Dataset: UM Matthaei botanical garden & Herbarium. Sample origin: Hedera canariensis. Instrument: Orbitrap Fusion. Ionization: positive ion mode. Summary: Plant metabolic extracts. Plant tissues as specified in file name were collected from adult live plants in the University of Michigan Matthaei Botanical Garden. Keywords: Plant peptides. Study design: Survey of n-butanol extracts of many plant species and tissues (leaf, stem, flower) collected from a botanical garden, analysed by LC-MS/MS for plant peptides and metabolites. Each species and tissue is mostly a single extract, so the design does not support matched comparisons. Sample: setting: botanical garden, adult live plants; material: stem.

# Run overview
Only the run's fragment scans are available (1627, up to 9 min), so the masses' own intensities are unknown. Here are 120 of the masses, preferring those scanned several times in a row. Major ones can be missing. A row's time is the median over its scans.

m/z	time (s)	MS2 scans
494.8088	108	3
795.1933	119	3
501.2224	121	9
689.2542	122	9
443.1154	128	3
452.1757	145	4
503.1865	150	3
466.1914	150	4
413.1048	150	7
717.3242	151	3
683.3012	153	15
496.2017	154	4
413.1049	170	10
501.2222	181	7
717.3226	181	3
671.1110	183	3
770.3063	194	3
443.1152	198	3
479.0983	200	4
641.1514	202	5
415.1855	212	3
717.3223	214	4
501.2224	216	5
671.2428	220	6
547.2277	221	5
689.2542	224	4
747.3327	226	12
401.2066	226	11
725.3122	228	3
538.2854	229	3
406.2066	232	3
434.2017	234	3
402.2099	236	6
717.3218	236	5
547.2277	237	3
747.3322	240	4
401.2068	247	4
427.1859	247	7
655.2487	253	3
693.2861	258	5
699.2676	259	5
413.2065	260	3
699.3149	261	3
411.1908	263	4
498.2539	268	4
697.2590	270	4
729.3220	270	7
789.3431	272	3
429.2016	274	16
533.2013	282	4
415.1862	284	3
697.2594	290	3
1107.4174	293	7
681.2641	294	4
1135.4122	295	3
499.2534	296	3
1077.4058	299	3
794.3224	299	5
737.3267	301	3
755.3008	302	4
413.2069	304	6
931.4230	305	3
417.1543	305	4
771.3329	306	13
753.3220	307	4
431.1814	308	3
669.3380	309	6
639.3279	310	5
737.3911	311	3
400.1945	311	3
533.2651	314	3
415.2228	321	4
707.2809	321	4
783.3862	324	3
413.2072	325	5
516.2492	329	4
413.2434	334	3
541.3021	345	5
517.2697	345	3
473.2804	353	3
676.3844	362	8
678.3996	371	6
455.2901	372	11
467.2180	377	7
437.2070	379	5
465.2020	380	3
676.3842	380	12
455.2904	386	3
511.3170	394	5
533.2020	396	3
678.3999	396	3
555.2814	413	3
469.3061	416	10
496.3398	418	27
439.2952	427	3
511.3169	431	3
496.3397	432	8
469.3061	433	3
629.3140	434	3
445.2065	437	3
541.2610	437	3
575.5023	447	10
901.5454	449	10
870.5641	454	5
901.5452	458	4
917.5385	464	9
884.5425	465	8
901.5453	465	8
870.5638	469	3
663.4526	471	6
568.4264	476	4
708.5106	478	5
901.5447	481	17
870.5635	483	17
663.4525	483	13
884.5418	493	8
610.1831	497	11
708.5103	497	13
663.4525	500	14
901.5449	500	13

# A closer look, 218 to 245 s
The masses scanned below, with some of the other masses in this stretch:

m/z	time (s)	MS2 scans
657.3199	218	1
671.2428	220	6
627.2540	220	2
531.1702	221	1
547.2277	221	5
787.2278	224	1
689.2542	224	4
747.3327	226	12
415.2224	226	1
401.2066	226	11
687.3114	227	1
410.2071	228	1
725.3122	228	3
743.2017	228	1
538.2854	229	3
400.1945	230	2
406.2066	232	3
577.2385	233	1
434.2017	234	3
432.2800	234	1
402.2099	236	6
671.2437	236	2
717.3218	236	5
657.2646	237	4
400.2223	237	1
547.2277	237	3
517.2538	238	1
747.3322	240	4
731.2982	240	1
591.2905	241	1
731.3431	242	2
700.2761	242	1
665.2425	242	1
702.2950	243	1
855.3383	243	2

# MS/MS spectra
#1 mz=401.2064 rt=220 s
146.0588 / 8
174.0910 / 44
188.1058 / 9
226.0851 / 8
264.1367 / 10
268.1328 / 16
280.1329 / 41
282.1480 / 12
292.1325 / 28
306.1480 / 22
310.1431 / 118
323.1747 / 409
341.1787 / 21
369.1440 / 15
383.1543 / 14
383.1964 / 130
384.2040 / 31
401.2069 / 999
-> Ion C22H29N2O5+, likely [M+H]+ of C22H28N2O5; structure open. Estimated probability 0.96.
Peaks:
174.0910: C11H12NO+
280.1329: C18H18NO2+
292.1325: C19H18NO2+
306.1480: C20H20NO2+
310.1431: C19H20NO3+
323.1747: C20H23N2O2+
383.1964: C22H27N2O4+
401.2069: C22H29N2O5+ precursor

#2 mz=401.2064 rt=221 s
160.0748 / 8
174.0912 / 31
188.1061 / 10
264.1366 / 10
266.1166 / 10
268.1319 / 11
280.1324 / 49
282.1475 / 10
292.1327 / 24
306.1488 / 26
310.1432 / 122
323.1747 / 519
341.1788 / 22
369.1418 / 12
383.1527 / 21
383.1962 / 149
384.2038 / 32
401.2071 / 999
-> Ion C22H29N2O5+, likely [M+H]+ of C22H28N2O5; structure open. Estimated probability 0.97.
Peaks:
174.0912: C11H12NO+
280.1324: C18H18NO2+
292.1327: C19H18NO2+
306.1488: C20H20NO2+
310.1432: C19H20NO3+
323.1747: C20H23N2O2+
383.1962: C22H27N2O4+
401.2071: C22H29N2O5+ precursor

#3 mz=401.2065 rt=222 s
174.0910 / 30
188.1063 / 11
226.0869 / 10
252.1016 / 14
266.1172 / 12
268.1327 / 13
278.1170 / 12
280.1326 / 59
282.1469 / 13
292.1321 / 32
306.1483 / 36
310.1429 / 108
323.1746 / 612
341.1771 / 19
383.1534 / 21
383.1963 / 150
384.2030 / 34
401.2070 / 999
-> Ion C22H29N2O5+, likely [M+H]+ of C22H28N2O5; structure open. Estimated probability 0.97.
Peaks:
174.0910: C11H12NO+
280.1326: C18H18NO2+
292.1321: C19H18NO2+
306.1483: C20H20NO2+
310.1429: C19H20NO3+
323.1746: C20H23N2O2+
383.1963: C22H27N2O4+
401.2070: C22H29N2O5+ precursor

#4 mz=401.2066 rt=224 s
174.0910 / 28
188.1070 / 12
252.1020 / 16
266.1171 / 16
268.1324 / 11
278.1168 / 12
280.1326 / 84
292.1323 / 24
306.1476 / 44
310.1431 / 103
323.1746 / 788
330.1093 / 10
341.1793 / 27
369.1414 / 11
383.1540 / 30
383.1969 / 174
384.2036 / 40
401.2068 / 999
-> Ion C22H29N2O5+, likely [M+H]+ of C22H28N2O5; structure open. Estimated probability 0.98.
Peaks:
280.1326: C18H18NO2+
306.1476: C20H20NO2+
310.1431: C19H20NO3+
323.1746: C20H23N2O2+
383.1969: C22H27N2O4+
401.2068: C22H29N2O5+ precursor

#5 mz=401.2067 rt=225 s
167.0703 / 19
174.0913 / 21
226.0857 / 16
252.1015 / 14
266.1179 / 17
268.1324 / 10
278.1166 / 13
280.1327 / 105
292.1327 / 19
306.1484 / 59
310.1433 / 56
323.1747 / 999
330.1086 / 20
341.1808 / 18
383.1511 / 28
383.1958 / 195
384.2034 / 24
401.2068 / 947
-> Ion C22H29N2O5+, likely [M+H]+ of C22H28N2O5; structure open. Estimated probability 0.99.
Peaks:
280.1327: C18H18NO2+
306.1484: C20H20NO2+
310.1433: C19H20NO3+
323.1747: C20H23N2O2+
383.1958: C22H27N2O4+
401.2068: C22H29N2O5+ precursor

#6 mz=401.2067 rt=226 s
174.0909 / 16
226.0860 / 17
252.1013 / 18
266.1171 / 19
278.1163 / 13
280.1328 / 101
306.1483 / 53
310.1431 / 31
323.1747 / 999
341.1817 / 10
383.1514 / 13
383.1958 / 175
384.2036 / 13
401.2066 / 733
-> Ion C22H29N2O5+, likely [M+H]+ of C22H28N2O5; structure open. Estimated probability 0.99.
Peaks:
280.1328: C18H18NO2+
306.1483: C20H20NO2+
323.1747: C20H23N2O2+
383.1958: C22H27N2O4+
401.2066: C22H29N2O5+ precursor

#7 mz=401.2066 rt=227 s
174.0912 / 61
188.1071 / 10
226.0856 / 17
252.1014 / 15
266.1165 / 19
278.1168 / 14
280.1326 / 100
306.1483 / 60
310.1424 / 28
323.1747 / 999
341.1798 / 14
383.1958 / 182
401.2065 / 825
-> Ion C22H29N2O5+, likely [M+H]+ of C22H28N2O5; structure open. Estimated probability 0.99.
Peaks:
174.0912: C11H12NO+
280.1326: C18H18NO2+
306.1483: C20H20NO2+
323.1747: C20H23N2O2+
383.1958: C22H27N2O4+
401.2065: C22H29N2O5+ precursor

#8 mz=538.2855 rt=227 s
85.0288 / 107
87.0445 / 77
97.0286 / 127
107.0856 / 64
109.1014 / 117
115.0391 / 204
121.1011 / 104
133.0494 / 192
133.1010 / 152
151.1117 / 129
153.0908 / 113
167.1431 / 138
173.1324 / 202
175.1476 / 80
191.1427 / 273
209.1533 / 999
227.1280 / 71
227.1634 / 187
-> Ion C24H44NO12+, likely [M+NH4]+ of C24H40O12; structure open. Estimated probability 0.99.
Peaks:
85.0288: C4H5O2+
87.0445: C4H7O2+
97.0286: C5H5O2+
107.0856: C8H11+
109.1014: C8H13+
115.0391: C5H7O3+
121.1011: C9H13+
133.0494: C5H9O4+
133.1010: C10H13+
151.1117: C10H15O+
153.0908: C9H13O2+
167.1431: C11H19O+
173.1324: C13H17+
175.1476: C13H19+
191.1427: C13H19O+
209.1533: C13H21O2+
227.1280: C12H19O4+
227.1634: C13H23O3+

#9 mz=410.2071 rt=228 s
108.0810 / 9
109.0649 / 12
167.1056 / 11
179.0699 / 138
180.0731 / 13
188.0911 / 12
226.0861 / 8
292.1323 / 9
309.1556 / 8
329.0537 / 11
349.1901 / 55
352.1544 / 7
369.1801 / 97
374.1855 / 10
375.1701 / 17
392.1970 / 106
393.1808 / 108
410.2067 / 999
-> Ion formula probably C23H28N3O4+. Estimated probability 0.90.
Peaks:
108.0810: C7H10N+
109.0649: C7H9O+
167.1056: C10H15O2+
179.0699: C10H11O3+
188.0911: C8H14NO4+
226.0861: C14H12NO2+
292.1323: C19H18NO2+
349.1901: C22H25N2O2+
352.1544: C21H22NO4+
369.1801: C21H25N2O4+
374.1855: C23H24N3O2+
375.1701: C23H23N2O3+
392.1970: C23H26N3O3+
393.1808: C23H25N2O4+
410.2067: C23H28N3O4+ precursor

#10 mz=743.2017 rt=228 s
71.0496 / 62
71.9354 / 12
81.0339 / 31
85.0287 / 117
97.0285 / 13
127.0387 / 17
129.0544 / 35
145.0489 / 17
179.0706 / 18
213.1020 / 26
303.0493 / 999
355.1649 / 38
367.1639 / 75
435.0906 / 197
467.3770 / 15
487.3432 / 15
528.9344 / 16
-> The ion is C32H39O20+. Estimated probability 1.00.
Peaks:
71.0496: C4H7O+
85.0287: C4H5O2+
303.0493: C15H11O7+
435.0906: C20H19O11+

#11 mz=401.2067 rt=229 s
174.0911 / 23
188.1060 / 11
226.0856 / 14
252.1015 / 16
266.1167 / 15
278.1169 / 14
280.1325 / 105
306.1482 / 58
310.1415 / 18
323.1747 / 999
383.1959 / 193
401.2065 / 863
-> Ion C22H29N2O5+, likely [M+H]+ of C22H28N2O5; structure open. Estimated probability 0.99.
Peaks:
280.1325: C18H18NO2+
306.1482: C20H20NO2+
323.1747: C20H23N2O2+
383.1959: C22H27N2O4+
401.2065: C22H29N2O5+ precursor

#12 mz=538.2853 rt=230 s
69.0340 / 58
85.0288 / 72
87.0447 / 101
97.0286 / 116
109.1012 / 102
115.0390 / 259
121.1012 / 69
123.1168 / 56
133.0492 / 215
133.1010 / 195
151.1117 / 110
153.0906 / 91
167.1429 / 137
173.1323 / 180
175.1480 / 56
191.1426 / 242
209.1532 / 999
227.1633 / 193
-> Ion C24H44NO12+, likely [M+NH4]+ of C24H40O12; structure open. Estimated probability 0.98.
Peaks:
69.0340: C4H5O+
85.0288: C4H5O2+
87.0447: C4H7O2+
97.0286: C5H5O2+
109.1012: C8H13+
115.0390: C5H7O3+
121.1012: C9H13+
123.1168: C9H15+
133.0492: C5H9O4+
133.1010: C10H13+
151.1117: C10H15O+
153.0906: C9H13O2+
167.1429: C11H19O+
173.1323: C13H17+
175.1480: C13H19+
191.1426: C13H19O+
209.1532: C13H21O2+
227.1633: C13H23O3+

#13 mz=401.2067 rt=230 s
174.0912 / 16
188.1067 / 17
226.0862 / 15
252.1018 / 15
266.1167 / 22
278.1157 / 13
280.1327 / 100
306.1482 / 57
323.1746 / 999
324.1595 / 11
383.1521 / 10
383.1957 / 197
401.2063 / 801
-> Ion C22H29N2O5+, likely [M+H]+ of C22H28N2O5; structure open. Estimated probability 0.99.
Peaks:
280.1327: C18H18NO2+
306.1482: C20H20NO2+
323.1746: C20H23N2O2+
383.1957: C22H27N2O4+
401.2063: C22H29N2O5+ precursor

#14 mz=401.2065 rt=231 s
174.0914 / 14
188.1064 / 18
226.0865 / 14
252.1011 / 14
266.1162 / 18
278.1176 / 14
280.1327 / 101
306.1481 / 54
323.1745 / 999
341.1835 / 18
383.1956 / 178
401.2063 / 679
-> Ion C22H29N2O5+, likely [M+H]+ of C22H28N2O5; structure open. Estimated probability 0.99.
Peaks:
280.1327: C18H18NO2+
306.1481: C20H20NO2+
323.1745: C20H23N2O2+
383.1956: C22H27N2O4+
401.2063: C22H29N2O5+ precursor

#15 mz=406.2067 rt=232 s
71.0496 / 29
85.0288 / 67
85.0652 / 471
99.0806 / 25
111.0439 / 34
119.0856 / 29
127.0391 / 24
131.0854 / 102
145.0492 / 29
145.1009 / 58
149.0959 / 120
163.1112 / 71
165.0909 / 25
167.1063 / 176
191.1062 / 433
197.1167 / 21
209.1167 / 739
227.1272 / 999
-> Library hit: 12:4+3O fatty acyl hexoside; C18H28O9; [M+NH4]+; O=C(O)CC1CCC(=O)C1CC=CCCOC1OC(CO)C(O)C(O)C1O. Stereochemistry is not determined.
Peaks:
71.0496: C4H7O+
85.0288: C4H5O2+
85.0652: C5H9O+
99.0806: C6H11O+
111.0439: C6H7O2+
127.0391: C6H7O3+
131.0854: C10H11+
145.0492: C6H9O4+
145.1009: C11H13+
149.0959: C10H13O+
163.1112: C11H15O+
165.0909: C10H13O2+
167.1063: C10H15O2+
191.1062: C12H15O2+
197.1167: C11H17O3+
209.1167: C12H17O3+
227.1272: C12H19O4+

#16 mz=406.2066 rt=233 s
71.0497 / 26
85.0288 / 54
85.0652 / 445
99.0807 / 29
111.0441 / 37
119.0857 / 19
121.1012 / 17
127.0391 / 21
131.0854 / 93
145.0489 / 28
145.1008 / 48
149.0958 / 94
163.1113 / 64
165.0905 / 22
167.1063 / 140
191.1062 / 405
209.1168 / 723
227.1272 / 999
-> Neutral formula C18H28O9 ([M+NH4]+); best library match 12:4+3O fatty acyl hexoside, SMILES OCC1OC(OCCC=CCC2C(=O)CCC2CC(=O)O)C(O)C(O)C1O. A positional isomer or stereoisomer could give the same spectrum.
Peaks:
71.0497: C4H7O+
85.0288: C4H5O2+
85.0652: C5H9O+
99.0807: C6H11O+
111.0441: C6H7O2+
127.0391: C6H7O3+
131.0854: C10H11+
145.0489: C6H9O4+
145.1008: C11H13+
149.0958: C10H13O+
163.1113: C11H15O+
165.0905: C10H13O2+
167.1063: C10H15O2+
191.1062: C12H15O2+
209.1168: C12H17O3+
227.1272: C12H19O4+

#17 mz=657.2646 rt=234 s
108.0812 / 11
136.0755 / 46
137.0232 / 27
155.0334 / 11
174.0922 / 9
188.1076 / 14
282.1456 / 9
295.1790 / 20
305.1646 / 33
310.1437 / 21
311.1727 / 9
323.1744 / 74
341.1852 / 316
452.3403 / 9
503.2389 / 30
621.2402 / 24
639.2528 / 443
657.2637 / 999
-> Ion formula probably C33H41N2O12+. Another ion of the same compound would help confirm this. Estimated probability 0.51.
Peaks:
136.0755: C8H10NO+
137.0232: C7H5O3+
305.1646: C20H21N2O+
310.1437: C19H20NO3+
323.1744: C20H23N2O2+
341.1852: C20H25N2O3+
503.2389: C26H35N2O8+
639.2528: C33H39N2O11+
657.2637: C33H41N2O12+ precursor

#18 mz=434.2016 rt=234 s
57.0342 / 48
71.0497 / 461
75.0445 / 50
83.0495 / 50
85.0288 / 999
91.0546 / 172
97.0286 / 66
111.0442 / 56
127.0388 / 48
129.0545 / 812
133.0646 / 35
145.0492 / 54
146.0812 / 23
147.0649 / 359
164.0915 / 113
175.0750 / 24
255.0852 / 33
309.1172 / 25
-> Ion C19H32NO10+, likely [M+NH4]+ of C19H28O10; structure open. Estimated probability 1.00.
Chance of each structure for C19H28O10 [M+NH4]+:
0.15 hydrangeifolin I, CC1OC(OCC2OC(OCc3ccccc3)C(O)C(O)C2O)C(O)C(O)C1O
0.12 CC1OC(OC2C(OCc3ccccc3)OC(CO)C(O)C2O)C(O)C(O)C1O
0.73 not listed
Peaks:
57.0342: C3H5O+
71.0497: C4H7O+
75.0445: C3H7O2+
83.0495: C5H7O+
85.0288: C4H5O2+
91.0546: C7H7+
97.0286: C5H5O2+
111.0442: C6H7O2+
127.0388: C6H7O3+
129.0545: C6H9O3+
145.0492: C6H9O4+
147.0649: C6H11O4+
164.0915: C6H14NO4+

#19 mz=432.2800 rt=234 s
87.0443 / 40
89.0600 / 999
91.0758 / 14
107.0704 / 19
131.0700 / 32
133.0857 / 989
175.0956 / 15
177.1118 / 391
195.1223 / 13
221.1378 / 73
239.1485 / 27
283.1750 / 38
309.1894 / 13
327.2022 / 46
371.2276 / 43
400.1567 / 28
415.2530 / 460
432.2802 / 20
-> Likely Nonaethylene glycol, OCCOCCOCCOCCOCCOCCOCCOCCOCCO (C18H38O10, [M+NH4]+). Estimated probability 0.88.
Chance of each structure for C18H38O10 [M+NH4]+:
0.88 Nonaethylene glycol, OCCOCCOCCOCCOCCOCCOCCOCCOCCO
0.12 not listed
Peaks:
89.0600: C4H9O2+
133.0857: C6H13O3+
177.1118: C8H17O4+
221.1378: C10H21O5+
371.2276: C16H35O9+
415.2530: C18H39O10+
432.2802: C18H42NO10+ precursor

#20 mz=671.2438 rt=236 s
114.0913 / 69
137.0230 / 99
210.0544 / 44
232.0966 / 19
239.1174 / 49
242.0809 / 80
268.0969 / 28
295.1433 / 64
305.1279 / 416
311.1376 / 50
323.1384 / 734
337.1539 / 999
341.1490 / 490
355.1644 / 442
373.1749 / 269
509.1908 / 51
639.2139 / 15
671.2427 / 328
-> Ion formula probably C33H39N2O13+. Estimated probability 0.64.
Peaks:
114.0913: C6H12NO+
137.0230: C7H5O3+
210.0544: C13H8NO2+
239.1174: C15H15N2O+
242.0809: C14H12NO3+
295.1433: C18H19N2O2+
305.1279: C19H17N2O2+
323.1384: C19H19N2O3+
337.1539: C20H21N2O3+
341.1490: C19H21N2O4+
355.1644: C20H23N2O4+
373.1749: C20H25N2O5+
509.1908: C27H29N2O8+
671.2427: C33H39N2O13+ precursor

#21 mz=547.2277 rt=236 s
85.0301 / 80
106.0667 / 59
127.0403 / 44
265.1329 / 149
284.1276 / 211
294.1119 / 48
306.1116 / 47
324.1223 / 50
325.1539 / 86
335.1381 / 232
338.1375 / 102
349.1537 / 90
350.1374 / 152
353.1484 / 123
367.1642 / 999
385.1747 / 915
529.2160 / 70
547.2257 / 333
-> Ion C27H35N2O10+, likely [M+H]+ of C27H34N2O10; structure open. Estimated probability 0.97.
Peaks:
265.1329: C17H17N2O+
284.1276: C17H18NO3+
294.1119: C18H16NO3+
306.1116: C19H16NO3+
324.1223: C19H18NO4+
325.1539: C19H21N2O3+
335.1381: C20H19N2O3+
338.1375: C20H20NO4+
349.1537: C21H21N2O3+
350.1374: C21H20NO4+
353.1484: C20H21N2O4+
367.1642: C21H23N2O4+
385.1747: C21H25N2O5+
529.2160: C27H33N2O9+
547.2257: C27H35N2O10+ precursor

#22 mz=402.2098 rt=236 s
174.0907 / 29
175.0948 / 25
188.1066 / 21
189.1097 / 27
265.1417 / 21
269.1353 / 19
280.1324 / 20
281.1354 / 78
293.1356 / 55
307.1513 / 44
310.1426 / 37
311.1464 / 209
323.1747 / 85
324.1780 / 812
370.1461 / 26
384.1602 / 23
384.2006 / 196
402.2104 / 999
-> Ion formula probably C22H29N2O5+. The selected precursor is its M+1 isotope peak.

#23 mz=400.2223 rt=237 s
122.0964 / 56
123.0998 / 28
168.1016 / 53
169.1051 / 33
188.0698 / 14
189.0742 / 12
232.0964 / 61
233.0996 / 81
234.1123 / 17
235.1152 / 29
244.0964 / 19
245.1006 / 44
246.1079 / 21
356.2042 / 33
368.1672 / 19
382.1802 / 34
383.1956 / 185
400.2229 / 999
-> Ion formula probably C22H30N3O4+. Estimated probability 0.84.
Peaks:
122.0964: C8H12N+
168.1016: C9H14NO2+
188.0698: C11H10NO2+
232.0964: C13H14NO3+
234.1123: C13H16NO3+
244.0964: C14H14NO3+
383.1956: C22H27N2O4+
400.2229: C22H30N3O4+ precursor

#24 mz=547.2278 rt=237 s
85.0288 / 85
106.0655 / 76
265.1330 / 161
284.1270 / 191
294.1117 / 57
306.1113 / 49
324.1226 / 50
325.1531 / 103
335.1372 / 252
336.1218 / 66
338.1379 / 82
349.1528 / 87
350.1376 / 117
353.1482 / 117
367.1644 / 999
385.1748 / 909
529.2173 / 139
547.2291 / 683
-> Ion C27H35N2O10+, likely [M+H]+ of C27H34N2O10; structure open. Estimated probability 0.97.
Peaks:
85.0288: C4H5O2+
106.0655: C7H8N+
265.1330: C17H17N2O+
284.1270: C17H18NO3+
294.1117: C18H16NO3+
306.1113: C19H16NO3+
324.1226: C19H18NO4+
336.1218: C20H18NO4+
338.1379: C20H20NO4+
350.1376: C21H20NO4+
353.1482: C20H21N2O4+
367.1644: C21H23N2O4+
385.1748: C21H25N2O5+
529.2173: C27H33N2O9+
547.2291: C27H35N2O10+ precursor

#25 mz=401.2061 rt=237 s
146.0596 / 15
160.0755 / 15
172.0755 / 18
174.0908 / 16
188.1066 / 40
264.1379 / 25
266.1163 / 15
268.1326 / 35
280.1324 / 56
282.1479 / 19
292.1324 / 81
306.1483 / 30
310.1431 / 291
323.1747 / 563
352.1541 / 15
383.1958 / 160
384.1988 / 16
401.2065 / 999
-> Ion C22H29N2O5+, likely [M+H]+ of C22H28N2O5; structure open. Estimated probability 0.95.
Peaks:
188.1066: C12H14NO+
264.1379: C18H18NO+
268.1326: C17H18NO2+
280.1324: C18H18NO2+
292.1324: C19H18NO2+
306.1483: C20H20NO2+
310.1431: C19H20NO3+
323.1747: C20H23N2O2+
383.1958: C22H27N2O4+
401.2065: C22H29N2O5+ precursor

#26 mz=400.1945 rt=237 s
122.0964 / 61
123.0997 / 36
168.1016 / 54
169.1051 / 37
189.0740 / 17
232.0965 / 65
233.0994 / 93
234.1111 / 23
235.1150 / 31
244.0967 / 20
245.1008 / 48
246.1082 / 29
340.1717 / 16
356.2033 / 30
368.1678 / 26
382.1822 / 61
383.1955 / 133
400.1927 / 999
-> Neutral losses: CH4O to 368.1678. By mass alone: 122.0964 C8H12N+. Formula: undetermined. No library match.

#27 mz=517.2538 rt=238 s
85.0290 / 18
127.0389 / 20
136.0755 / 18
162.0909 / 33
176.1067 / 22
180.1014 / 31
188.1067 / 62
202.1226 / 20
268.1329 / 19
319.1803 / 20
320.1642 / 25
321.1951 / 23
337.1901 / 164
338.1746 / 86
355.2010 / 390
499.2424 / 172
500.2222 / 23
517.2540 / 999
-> The ion is C27H37N2O8+. Estimated probability 0.99.
Peaks:
85.0290: C4H5O2+
127.0389: C6H7O3+
136.0755: C8H10NO+
162.0909: C10H12NO+
176.1067: C11H14NO+
180.1014: C10H14NO2+
188.1067: C12H14NO+
202.1226: C13H16NO+
268.1329: C17H18NO2+
319.1803: C21H23N2O+
320.1642: C21H22NO2+
321.1951: C21H25N2O+
337.1901: C21H25N2O2+
338.1746: C21H24NO3+
355.2010: C21H27N2O3+
499.2424: C27H35N2O7+
517.2540: C27H37N2O8+ precursor

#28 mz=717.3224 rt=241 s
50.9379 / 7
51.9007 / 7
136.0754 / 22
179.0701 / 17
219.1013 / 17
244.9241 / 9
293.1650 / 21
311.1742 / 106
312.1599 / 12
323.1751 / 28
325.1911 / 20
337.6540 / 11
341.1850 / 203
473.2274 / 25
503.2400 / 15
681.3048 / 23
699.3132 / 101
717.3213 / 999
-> Neutral losses: H2O to 699.3132. Candidate ion formulas, none certain: C36H49N2O13+, score 0.59. Top candidate: [M+H]+ of C36H48N2O13. Under C36H49N2O13+: fragment formulas: 699.3132 C36H47N2O12+, 473.2274 C25H33N2O7+, 341.1850 C20H25N2O3+, 325.1911 C20H25N2O2+, 323.1751 C20H23N2O2+, 312.1599 C19H22NO3+, 311.1742 C19H23N2O2+, 293.1650 C19H21N2O+, 219.1013 C13H15O3+, 179.0701 C10H11O3+, 136.0754 C8H10NO+. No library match.

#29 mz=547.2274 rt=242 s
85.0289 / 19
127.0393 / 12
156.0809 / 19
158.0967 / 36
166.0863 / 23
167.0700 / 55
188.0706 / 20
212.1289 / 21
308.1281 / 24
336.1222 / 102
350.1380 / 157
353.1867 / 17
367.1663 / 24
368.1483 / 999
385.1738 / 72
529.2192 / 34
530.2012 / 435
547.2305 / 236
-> Ion C27H35N2O10+, likely [M+H]+ of C27H34N2O10; structure open. Estimated probability 0.84.
Peaks:
167.0700: C9H11O3+
336.1222: C20H18NO4+
350.1380: C21H20NO4+
368.1483: C21H22NO5+
530.2012: C27H32NO10+
547.2305: C27H35N2O10+ precursor

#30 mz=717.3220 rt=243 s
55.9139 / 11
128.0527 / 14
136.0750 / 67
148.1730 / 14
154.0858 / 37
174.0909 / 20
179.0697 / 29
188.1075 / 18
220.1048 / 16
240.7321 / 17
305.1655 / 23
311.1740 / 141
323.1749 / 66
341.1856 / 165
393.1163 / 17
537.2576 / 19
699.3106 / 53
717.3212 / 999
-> Ion formula probably C36H49N2O13+. Another ion of the same compound would help confirm this. Estimated probability 0.68.
Peaks:
136.0750: C8H10NO+
154.0858: C8H12NO2+
174.0909: C11H12NO+
179.0697: C10H11O3+
188.1075: C12H14NO+
323.1749: C20H23N2O2+
341.1856: C20H25N2O3+
537.2576: C30H37N2O7+
699.3106: C36H47N2O12+
717.3212: C36H49N2O13+ precursor

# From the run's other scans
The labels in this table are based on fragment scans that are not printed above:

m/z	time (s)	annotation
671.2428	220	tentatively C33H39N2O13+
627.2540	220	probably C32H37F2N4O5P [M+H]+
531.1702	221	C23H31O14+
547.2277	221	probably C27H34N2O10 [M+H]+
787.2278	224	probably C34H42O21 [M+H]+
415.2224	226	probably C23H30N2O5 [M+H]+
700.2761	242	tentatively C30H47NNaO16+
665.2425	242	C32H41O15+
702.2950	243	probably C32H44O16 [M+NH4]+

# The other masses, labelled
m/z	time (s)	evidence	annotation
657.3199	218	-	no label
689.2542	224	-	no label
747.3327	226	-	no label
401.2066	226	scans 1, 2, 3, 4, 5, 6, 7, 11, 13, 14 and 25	probably C22H28N2O5 [M+H]+
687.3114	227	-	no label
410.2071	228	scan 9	tentatively C23H28N3O4+
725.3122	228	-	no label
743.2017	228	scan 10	C32H39O20+
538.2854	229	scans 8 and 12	probably C24H40O12 [M+NH4]+
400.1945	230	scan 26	no label
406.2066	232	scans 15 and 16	putatively 12:4+3O fatty acyl hexoside or an isomer, C18H28O9 [M+NH4]+
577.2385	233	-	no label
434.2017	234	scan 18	probably C19H28O10 [M+NH4]+
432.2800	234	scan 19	likely Nonaethylene glycol, C18H38O10 [M+NH4]+, usually a lab contaminant
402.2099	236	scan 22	perhaps an isotope peak of C22H29N2O5+
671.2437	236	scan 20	tentatively C33H39N2O13+
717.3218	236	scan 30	tentatively C36H49N2O13+
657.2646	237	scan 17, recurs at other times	tentatively C33H41N2O12+ (perhaps background, or a peak's tail)
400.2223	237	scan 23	tentatively C22H30N3O4+
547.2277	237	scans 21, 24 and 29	probably C27H34N2O10 [M+H]+
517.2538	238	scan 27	C27H37N2O8+
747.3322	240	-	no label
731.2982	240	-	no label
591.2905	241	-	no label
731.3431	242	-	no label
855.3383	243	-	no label